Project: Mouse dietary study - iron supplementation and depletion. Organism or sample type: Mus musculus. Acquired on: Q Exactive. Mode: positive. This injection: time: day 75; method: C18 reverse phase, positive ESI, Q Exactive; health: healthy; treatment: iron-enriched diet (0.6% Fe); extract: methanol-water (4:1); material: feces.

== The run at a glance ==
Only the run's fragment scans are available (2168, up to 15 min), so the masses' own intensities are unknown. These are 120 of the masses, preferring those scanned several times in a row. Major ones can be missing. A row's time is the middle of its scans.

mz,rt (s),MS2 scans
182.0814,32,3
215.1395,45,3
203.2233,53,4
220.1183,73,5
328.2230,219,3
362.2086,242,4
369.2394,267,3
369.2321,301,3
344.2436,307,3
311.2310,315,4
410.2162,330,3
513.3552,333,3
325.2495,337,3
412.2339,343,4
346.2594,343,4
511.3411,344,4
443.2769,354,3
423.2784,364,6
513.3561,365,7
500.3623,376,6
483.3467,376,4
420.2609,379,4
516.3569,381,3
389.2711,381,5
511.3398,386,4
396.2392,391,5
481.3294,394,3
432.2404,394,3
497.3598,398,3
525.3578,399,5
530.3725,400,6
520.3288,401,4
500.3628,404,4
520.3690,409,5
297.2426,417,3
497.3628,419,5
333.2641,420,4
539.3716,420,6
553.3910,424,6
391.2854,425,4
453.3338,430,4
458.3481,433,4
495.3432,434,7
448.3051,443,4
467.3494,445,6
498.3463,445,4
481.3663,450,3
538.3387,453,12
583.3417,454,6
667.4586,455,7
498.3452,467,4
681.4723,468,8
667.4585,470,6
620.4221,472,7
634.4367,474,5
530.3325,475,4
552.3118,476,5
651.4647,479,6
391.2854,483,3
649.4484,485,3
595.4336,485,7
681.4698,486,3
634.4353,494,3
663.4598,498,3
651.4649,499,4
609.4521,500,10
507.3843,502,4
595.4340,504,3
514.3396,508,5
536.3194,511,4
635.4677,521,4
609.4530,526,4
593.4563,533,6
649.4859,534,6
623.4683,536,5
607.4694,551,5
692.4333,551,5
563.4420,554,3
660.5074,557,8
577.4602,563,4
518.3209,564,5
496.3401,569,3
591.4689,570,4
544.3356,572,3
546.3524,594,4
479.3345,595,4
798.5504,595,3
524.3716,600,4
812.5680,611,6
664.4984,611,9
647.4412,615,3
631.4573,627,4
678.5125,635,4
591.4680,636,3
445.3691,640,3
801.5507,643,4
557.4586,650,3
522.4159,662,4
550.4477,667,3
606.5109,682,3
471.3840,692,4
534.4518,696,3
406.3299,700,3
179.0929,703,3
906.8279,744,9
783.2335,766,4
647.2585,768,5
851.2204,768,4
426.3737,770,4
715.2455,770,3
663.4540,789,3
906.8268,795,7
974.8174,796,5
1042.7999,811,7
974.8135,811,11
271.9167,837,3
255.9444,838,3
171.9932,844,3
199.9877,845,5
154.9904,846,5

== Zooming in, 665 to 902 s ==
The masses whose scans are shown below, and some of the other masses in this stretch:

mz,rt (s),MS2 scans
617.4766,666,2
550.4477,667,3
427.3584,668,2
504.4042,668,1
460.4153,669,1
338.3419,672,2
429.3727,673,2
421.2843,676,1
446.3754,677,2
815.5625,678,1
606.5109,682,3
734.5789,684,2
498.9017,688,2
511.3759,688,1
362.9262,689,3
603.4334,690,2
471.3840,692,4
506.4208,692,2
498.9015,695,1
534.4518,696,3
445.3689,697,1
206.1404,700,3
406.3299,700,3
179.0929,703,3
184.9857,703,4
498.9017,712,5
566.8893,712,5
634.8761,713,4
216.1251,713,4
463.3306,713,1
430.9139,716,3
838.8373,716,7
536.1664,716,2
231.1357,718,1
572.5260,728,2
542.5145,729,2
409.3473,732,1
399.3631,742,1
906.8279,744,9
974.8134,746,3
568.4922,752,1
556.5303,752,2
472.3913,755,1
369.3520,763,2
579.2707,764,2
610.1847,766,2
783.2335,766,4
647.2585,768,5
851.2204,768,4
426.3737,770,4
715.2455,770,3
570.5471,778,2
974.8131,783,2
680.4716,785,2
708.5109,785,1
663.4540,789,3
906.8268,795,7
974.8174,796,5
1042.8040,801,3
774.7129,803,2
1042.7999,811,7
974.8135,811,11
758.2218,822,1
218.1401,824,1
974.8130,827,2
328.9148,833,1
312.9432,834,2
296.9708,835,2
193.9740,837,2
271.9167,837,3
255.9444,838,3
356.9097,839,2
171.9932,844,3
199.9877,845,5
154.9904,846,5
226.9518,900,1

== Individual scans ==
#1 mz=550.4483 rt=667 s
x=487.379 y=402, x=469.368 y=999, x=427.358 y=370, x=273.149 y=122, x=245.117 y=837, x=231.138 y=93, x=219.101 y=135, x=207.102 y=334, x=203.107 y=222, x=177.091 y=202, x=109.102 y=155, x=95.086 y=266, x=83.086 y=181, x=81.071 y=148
Likely formula C33H56O5 ([M+NH4]+, ion C33H60NO5+). (p = 0.96).
Peak assignments: 487.379 = C31H51O4+ | 469.368 = C31H49O3+ | 273.149 = C17H21O3+ | 245.117 = C15H17O3+ | 231.138 = C15H19O2+ | 219.101 = C13H15O3+ | 207.102 = C12H15O3+ | 203.107 = C13H15O2+ | 177.091 = C11H13O2+ | 109.102 = C8H13+ | 95.086 = C7H11+ | 83.086 = C6H11+ | 81.071 = C6H9+

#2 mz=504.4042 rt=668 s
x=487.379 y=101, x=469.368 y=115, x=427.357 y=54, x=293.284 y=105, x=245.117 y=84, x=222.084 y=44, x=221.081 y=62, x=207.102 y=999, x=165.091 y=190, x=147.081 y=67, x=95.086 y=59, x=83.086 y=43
Tentative composition C31H54NO4+. (p = 0.56).
Peak assignments: 487.379 = C31H51O4+ loss of NH3 | 469.368 = C31H49O3+ loss of H2O + NH3 | 427.357 = C29H47O2+ loss of C2H7NO2 | 293.284 = C20H37O+ | 221.081 = C12H13O4+ | 207.102 = C12H15O3+ | 165.091 = C10H13O2+ | 147.081 = C10H11O+ | 95.086 = C7H11+ | 83.086 = C6H11+

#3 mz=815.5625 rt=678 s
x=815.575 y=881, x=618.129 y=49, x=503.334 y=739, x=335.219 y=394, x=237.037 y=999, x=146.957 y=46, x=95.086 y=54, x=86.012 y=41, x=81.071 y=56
Small ions: 95.086 C7H11+, 81.071 C6H9+.

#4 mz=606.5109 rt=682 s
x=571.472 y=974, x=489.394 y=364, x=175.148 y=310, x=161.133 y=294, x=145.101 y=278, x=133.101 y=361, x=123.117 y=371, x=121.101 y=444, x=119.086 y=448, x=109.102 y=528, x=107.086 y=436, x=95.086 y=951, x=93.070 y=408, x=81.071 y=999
Likely formula C37H64O5 ([M+NH4]+, ion C37H68NO5+). (p = 0.71).
Peak assignments: 571.472 = C37H63O4+ loss of H2O + NH3 | 489.394 = C31H53O4+ | 175.148 = C13H19+ | 161.133 = C12H17+ | 145.101 = C11H13+ | 133.101 = C10H13+ | 123.117 = C9H15+ | 121.101 = C9H13+ | 119.086 = C9H11+ | 109.102 = C8H13+ | 107.086 = C8H11+ | 95.086 = C7H11+ | 93.070 = C7H9+ | 81.071 = C6H9+

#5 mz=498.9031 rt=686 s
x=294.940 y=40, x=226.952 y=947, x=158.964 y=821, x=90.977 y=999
Likely salt cluster ion. (p = 0.96)

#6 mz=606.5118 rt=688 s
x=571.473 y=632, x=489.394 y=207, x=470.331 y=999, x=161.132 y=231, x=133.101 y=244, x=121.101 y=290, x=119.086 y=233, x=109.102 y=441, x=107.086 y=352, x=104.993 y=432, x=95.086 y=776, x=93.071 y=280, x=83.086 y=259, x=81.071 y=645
Tentative composition C37H68NO5+. This scan alone may not settle the call. (p = 0.78).
Peak assignments: 571.473 = C37H63O4+ loss of H2O + NH3 | 489.394 = C31H53O4+ | 161.132 = C12H17+ | 133.101 = C10H13+ | 121.101 = C9H13+ | 119.086 = C9H11+ | 109.102 = C8H13+ | 107.086 = C8H11+ | 95.086 = C7H11+ | 93.071 = C7H9+ | 83.086 = C6H11+ | 81.071 = C6H9+

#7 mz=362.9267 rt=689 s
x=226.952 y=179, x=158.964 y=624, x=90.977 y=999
Likely salt cluster ion. (p = 0.94)

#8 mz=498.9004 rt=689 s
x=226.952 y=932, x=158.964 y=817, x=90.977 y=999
Likely salt cluster ion. (p = 0.96)

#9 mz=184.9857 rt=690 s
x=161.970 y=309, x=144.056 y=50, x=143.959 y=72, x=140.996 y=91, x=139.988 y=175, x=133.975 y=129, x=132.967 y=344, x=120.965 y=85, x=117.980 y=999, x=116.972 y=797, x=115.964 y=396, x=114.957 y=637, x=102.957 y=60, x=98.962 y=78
Likely inorganic or metal-containing ion. (p = 0.80)

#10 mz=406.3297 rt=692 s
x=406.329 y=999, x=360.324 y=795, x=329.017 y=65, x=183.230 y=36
Tentative composition C23H45NNaO3+. (p = 0.51).
Candidates for C23H45NO3 [M+Na]+, with the chance of each: 26% Serinolamide A, CCCCCCCCCCCCCC=CCCC(=O)N(C)C(CO)COC | 74% not listed
Peak assignments: 406.329 = C23H45NNaO3+ (precursor) | 360.324 = C22H43NNaO+ loss of CH2O2

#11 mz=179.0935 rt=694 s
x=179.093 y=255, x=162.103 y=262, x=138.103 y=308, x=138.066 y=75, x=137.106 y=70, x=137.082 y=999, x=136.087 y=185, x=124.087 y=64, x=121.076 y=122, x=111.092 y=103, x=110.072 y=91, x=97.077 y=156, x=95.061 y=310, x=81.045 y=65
Likely formula C8H10N4O ([M+H]+, ion C8H11N4O+). (p = 0.86).
Peak assignments: 179.093 = C8H11N4O+ (precursor) | 138.066 = C6H8N3O+ loss of C2H3N | 137.082 = C6H9N4+ loss of C2H2O | 136.087 = C7H10N3+ loss of HNCO | 124.087 = C6H10N3+ loss of C2HNO | 121.076 = C7H9N2+ loss of CH2N2O | 111.092 = C6H11N2+ loss of C2N2O | 110.072 = C5H8N3+ loss of C3H3NO | 97.077 = C5H9N2+ loss of C3H2N2O | 95.061 = C5H7N2+ loss of C3H4N2O | 81.045 = C4H5N2+ loss of C4H6N2O

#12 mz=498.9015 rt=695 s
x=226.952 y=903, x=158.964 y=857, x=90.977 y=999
Likely salt cluster ion. (p = 0.96)

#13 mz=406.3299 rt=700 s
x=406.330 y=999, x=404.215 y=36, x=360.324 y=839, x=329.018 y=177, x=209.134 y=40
Likely formula C23H45NO3 ([M+Na]+, ion C23H45NNaO3+). (p = 0.72).
Candidates for C23H45NO3 [M+Na]+, with the chance of each: 26% Serinolamide A, CCCCCCCCCCCCCC=CCCC(=O)N(C)C(CO)COC | 4% 11-(dodecanoylamino)undecanoic acid, CCCCCCCCCCCC(=O)NCCCCCCCCCCC(=O)O | 70% not listed
Peak assignments: 406.330 = C23H45NNaO3+ (precursor) | 360.324 = C22H43NNaO+ loss of CH2O2

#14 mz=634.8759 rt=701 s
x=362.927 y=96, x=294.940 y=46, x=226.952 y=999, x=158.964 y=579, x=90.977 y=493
Likely salt cluster ion. (p = 0.80)

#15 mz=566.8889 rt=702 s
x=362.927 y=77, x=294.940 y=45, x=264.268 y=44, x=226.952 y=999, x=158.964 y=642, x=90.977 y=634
Likely salt cluster ion. (p = 0.80)

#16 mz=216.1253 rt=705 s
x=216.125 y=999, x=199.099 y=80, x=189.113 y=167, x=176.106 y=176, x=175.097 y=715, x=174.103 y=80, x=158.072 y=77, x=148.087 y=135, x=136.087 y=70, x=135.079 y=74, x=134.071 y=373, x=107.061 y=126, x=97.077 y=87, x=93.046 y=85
Ion formula C11H14N5+; adduct and structure open. (p = 1.00).
Peak assignments: 216.125 = C11H14N5+ (precursor) | 199.099 = C11H11N4+ loss of NH3 | 189.113 = C10H13N4+ loss of HCN | 176.106 = C9H12N4+• | 174.103 = C10H12N3+ loss of CH2N2 | 158.072 = C9H8N3+ loss of C2H6N2 | 148.087 = C8H10N3+ loss of C3H4N2 | 136.087 = C7H10N3+ loss of C4H4N2 | 135.079 = C7H9N3+• | 134.071 = C7H8N3+ loss of C4H6N2 | 107.061 = C6H7N2+ | 97.077 = C5H9N2+ | 93.046 = C5H5N2+

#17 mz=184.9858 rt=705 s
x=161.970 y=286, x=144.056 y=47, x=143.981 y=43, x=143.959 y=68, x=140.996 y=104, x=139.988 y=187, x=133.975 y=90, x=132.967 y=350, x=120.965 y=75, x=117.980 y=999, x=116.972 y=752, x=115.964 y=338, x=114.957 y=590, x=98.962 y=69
Likely inorganic or metal-containing ion. (p = 0.80)

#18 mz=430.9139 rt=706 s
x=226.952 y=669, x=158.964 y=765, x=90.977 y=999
Likely salt cluster ion. (p = 0.84)

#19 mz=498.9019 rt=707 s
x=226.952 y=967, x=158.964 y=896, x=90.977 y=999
Likely salt cluster ion. (p = 0.96)

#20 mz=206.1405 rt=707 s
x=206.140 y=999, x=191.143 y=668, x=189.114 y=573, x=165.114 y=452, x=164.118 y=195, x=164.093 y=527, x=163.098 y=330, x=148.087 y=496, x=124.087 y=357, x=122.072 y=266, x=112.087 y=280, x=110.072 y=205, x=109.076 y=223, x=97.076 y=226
Ion formula C10H16N5+; adduct and structure open. (p = 0.97).
Peak assignments: 206.140 = C10H16N5+ (precursor) | 189.114 = C10H13N4+ loss of NH3 | 165.114 = C8H13N4+ loss of C2H3N | 164.093 = C7H10N5+ loss of C3H6 | 163.098 = C8H11N4+ loss of C2H5N | 148.087 = C8H10N3+ loss of C2H6N2 | 124.087 = C6H10N3+ loss of C4H6N2 | 122.072 = C6H8N3+ loss of C4H8N2 | 112.087 = C5H10N3+ loss of C5H6N2 | 110.072 = C5H8N3+ loss of C5H8N2 | 109.076 = C6H9N2+ loss of C4H7N3 | 97.076 = C5H9N2+

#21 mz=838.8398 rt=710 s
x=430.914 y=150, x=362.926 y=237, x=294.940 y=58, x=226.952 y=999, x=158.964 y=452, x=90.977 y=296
Likely salt cluster ion. This scan alone may not settle the call. (p = 0.88)

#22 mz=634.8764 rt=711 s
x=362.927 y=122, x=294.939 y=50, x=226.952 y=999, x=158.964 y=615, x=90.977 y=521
Likely salt cluster ion. (p = 0.80)

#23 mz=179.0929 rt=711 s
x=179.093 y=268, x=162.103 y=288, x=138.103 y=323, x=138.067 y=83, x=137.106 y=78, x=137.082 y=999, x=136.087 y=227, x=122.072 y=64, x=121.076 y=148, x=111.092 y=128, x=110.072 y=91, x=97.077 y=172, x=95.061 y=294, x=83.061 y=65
Likely formula C8H10N4O ([M+H]+, ion C8H11N4O+). (p = 0.86).
Peak assignments: 179.093 = C8H11N4O+ (precursor) | 138.067 = C6H8N3O+ loss of C2H3N | 137.082 = C6H9N4+ loss of C2H2O | 136.087 = C7H10N3+ loss of HNCO | 122.072 = C6H8N3+ loss of C2H3NO | 121.076 = C7H9N2+ loss of CH2N2O | 111.092 = C6H11N2+ loss of C2N2O | 110.072 = C5H8N3+ loss of C3H3NO | 97.077 = C5H9N2+ loss of C3H2N2O | 95.061 = C5H7N2+ loss of C3H4N2O | 83.061 = C4H7N2+ loss of C4H4N2O

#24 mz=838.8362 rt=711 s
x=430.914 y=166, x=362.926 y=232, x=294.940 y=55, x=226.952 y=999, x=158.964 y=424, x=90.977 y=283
Likely salt cluster ion. This scan alone may not settle the call. (p = 0.88)

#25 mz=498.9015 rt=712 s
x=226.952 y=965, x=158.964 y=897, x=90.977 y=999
Likely salt cluster ion. (p = 0.96)

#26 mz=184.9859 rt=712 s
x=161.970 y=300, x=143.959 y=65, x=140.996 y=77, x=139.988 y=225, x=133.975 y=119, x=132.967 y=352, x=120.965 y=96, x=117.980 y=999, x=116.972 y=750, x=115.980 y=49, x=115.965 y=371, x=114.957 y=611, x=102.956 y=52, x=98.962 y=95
Likely inorganic or metal-containing ion. (p = 0.80)

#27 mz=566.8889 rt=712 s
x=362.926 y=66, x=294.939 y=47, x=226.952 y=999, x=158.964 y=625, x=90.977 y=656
Likely salt cluster ion. (p = 0.80)

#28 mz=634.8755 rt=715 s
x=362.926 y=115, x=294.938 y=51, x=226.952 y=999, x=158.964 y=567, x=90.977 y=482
Likely salt cluster ion. (p = 0.80)

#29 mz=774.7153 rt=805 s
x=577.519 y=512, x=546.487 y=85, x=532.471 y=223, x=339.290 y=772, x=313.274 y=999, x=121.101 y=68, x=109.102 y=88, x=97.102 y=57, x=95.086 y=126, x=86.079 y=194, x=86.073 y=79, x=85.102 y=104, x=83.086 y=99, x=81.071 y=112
Small ions: 121.101 C9H13+, 109.102 C8H13+, 97.102 C7H13+, 95.086 C7H11+, 85.102 C6H13+, 83.086 C6H11+, 81.071 C6H9+.

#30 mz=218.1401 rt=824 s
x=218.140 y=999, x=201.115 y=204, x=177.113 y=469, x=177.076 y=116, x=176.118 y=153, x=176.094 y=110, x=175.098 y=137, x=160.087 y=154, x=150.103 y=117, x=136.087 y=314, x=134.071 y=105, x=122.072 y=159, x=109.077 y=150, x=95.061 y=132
Tentative composition C11H16N5+. The call may need more than this one scan. (p = 0.83).
Peak assignments: 218.140 = C11H16N5+ (precursor) | 201.115 = C11H13N4+ loss of NH3 | 176.118 = C10H14N3+ loss of CH2N2 | 176.094 = C8H10N5+ loss of C3H6 | 175.098 = C9H11N4+ loss of C2H5N | 160.087 = C9H10N3+ loss of C2H6N2 | 150.103 = C8H12N3+ loss of C3H4N2 | 136.087 = C7H10N3+ loss of C4H6N2 | 134.071 = C7H8N3+ loss of C4H8N2 | 122.072 = C6H8N3+ loss of C5H8N2 | 109.077 = C6H9N2+ | 95.061 = C5H7N2+

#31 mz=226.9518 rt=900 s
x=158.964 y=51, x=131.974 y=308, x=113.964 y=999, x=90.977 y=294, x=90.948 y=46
Likely salt cluster ion. (p = 0.65)

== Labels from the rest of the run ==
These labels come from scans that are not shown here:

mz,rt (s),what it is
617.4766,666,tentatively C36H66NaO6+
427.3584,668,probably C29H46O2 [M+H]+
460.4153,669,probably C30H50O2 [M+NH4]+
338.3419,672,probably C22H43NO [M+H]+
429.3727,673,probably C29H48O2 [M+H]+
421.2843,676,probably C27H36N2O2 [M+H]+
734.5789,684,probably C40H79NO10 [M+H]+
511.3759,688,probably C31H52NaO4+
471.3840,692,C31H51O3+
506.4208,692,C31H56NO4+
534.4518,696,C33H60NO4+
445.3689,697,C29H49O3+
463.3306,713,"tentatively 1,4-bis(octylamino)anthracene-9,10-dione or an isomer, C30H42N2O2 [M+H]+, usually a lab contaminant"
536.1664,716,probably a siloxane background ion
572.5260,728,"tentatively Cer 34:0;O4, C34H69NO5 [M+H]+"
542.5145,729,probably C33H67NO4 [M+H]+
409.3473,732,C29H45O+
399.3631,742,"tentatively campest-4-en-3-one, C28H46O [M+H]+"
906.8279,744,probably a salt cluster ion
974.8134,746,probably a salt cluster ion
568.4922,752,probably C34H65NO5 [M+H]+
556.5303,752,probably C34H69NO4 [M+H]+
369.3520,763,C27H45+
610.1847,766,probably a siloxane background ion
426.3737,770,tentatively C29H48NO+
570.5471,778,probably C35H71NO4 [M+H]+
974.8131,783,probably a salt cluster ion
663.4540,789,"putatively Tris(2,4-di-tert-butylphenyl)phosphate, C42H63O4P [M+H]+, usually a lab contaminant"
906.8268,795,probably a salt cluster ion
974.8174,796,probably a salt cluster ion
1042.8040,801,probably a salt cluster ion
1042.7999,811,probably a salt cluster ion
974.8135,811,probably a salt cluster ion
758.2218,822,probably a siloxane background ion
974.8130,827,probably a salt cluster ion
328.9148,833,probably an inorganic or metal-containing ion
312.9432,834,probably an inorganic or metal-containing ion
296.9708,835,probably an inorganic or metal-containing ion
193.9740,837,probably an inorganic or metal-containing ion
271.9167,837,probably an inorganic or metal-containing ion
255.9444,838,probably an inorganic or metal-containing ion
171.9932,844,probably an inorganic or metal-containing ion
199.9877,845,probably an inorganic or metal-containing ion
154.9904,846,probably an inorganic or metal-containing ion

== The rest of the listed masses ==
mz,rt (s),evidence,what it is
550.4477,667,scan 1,probably C33H56O5 [M+NH4]+
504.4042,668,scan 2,tentatively C31H54NO4+
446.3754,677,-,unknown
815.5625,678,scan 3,unknown
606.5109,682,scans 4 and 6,probably C37H64O5 [M+NH4]+
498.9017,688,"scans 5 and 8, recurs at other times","probably a salt cluster ion (perhaps background, or a peak's tail)"
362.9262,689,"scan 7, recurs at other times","probably a salt cluster ion (perhaps background, or a peak's tail)"
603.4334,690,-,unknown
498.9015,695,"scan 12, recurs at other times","probably a salt cluster ion (perhaps background, or a peak's tail)"
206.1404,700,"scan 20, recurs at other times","C10H16N5+ (perhaps background, or a peak's tail)"
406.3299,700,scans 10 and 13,probably C23H45NO3 [M+Na]+
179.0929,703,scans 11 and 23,probably C8H10N4O [M+H]+
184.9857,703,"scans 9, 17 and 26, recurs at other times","probably an inorganic or metal-containing ion (perhaps background, or a peak's tail)"
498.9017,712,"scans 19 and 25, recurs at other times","probably a salt cluster ion (perhaps background, or a peak's tail)"
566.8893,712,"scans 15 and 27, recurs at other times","probably a salt cluster ion (perhaps background, or a peak's tail)"
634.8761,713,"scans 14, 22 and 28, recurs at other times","probably a salt cluster ion (perhaps background, or a peak's tail)"
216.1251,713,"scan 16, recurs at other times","C11H14N5+ (perhaps background, or a peak's tail)"
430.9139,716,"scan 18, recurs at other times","probably a salt cluster ion (perhaps background, or a peak's tail)"
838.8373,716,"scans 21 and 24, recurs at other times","probably a salt cluster ion (perhaps background, or a peak's tail)"
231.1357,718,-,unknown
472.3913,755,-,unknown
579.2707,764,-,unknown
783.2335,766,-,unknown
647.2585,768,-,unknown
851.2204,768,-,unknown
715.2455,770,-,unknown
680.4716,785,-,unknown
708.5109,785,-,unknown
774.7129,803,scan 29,unknown
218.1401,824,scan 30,tentatively C11H16N5+
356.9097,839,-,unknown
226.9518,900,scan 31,probably a salt cluster ion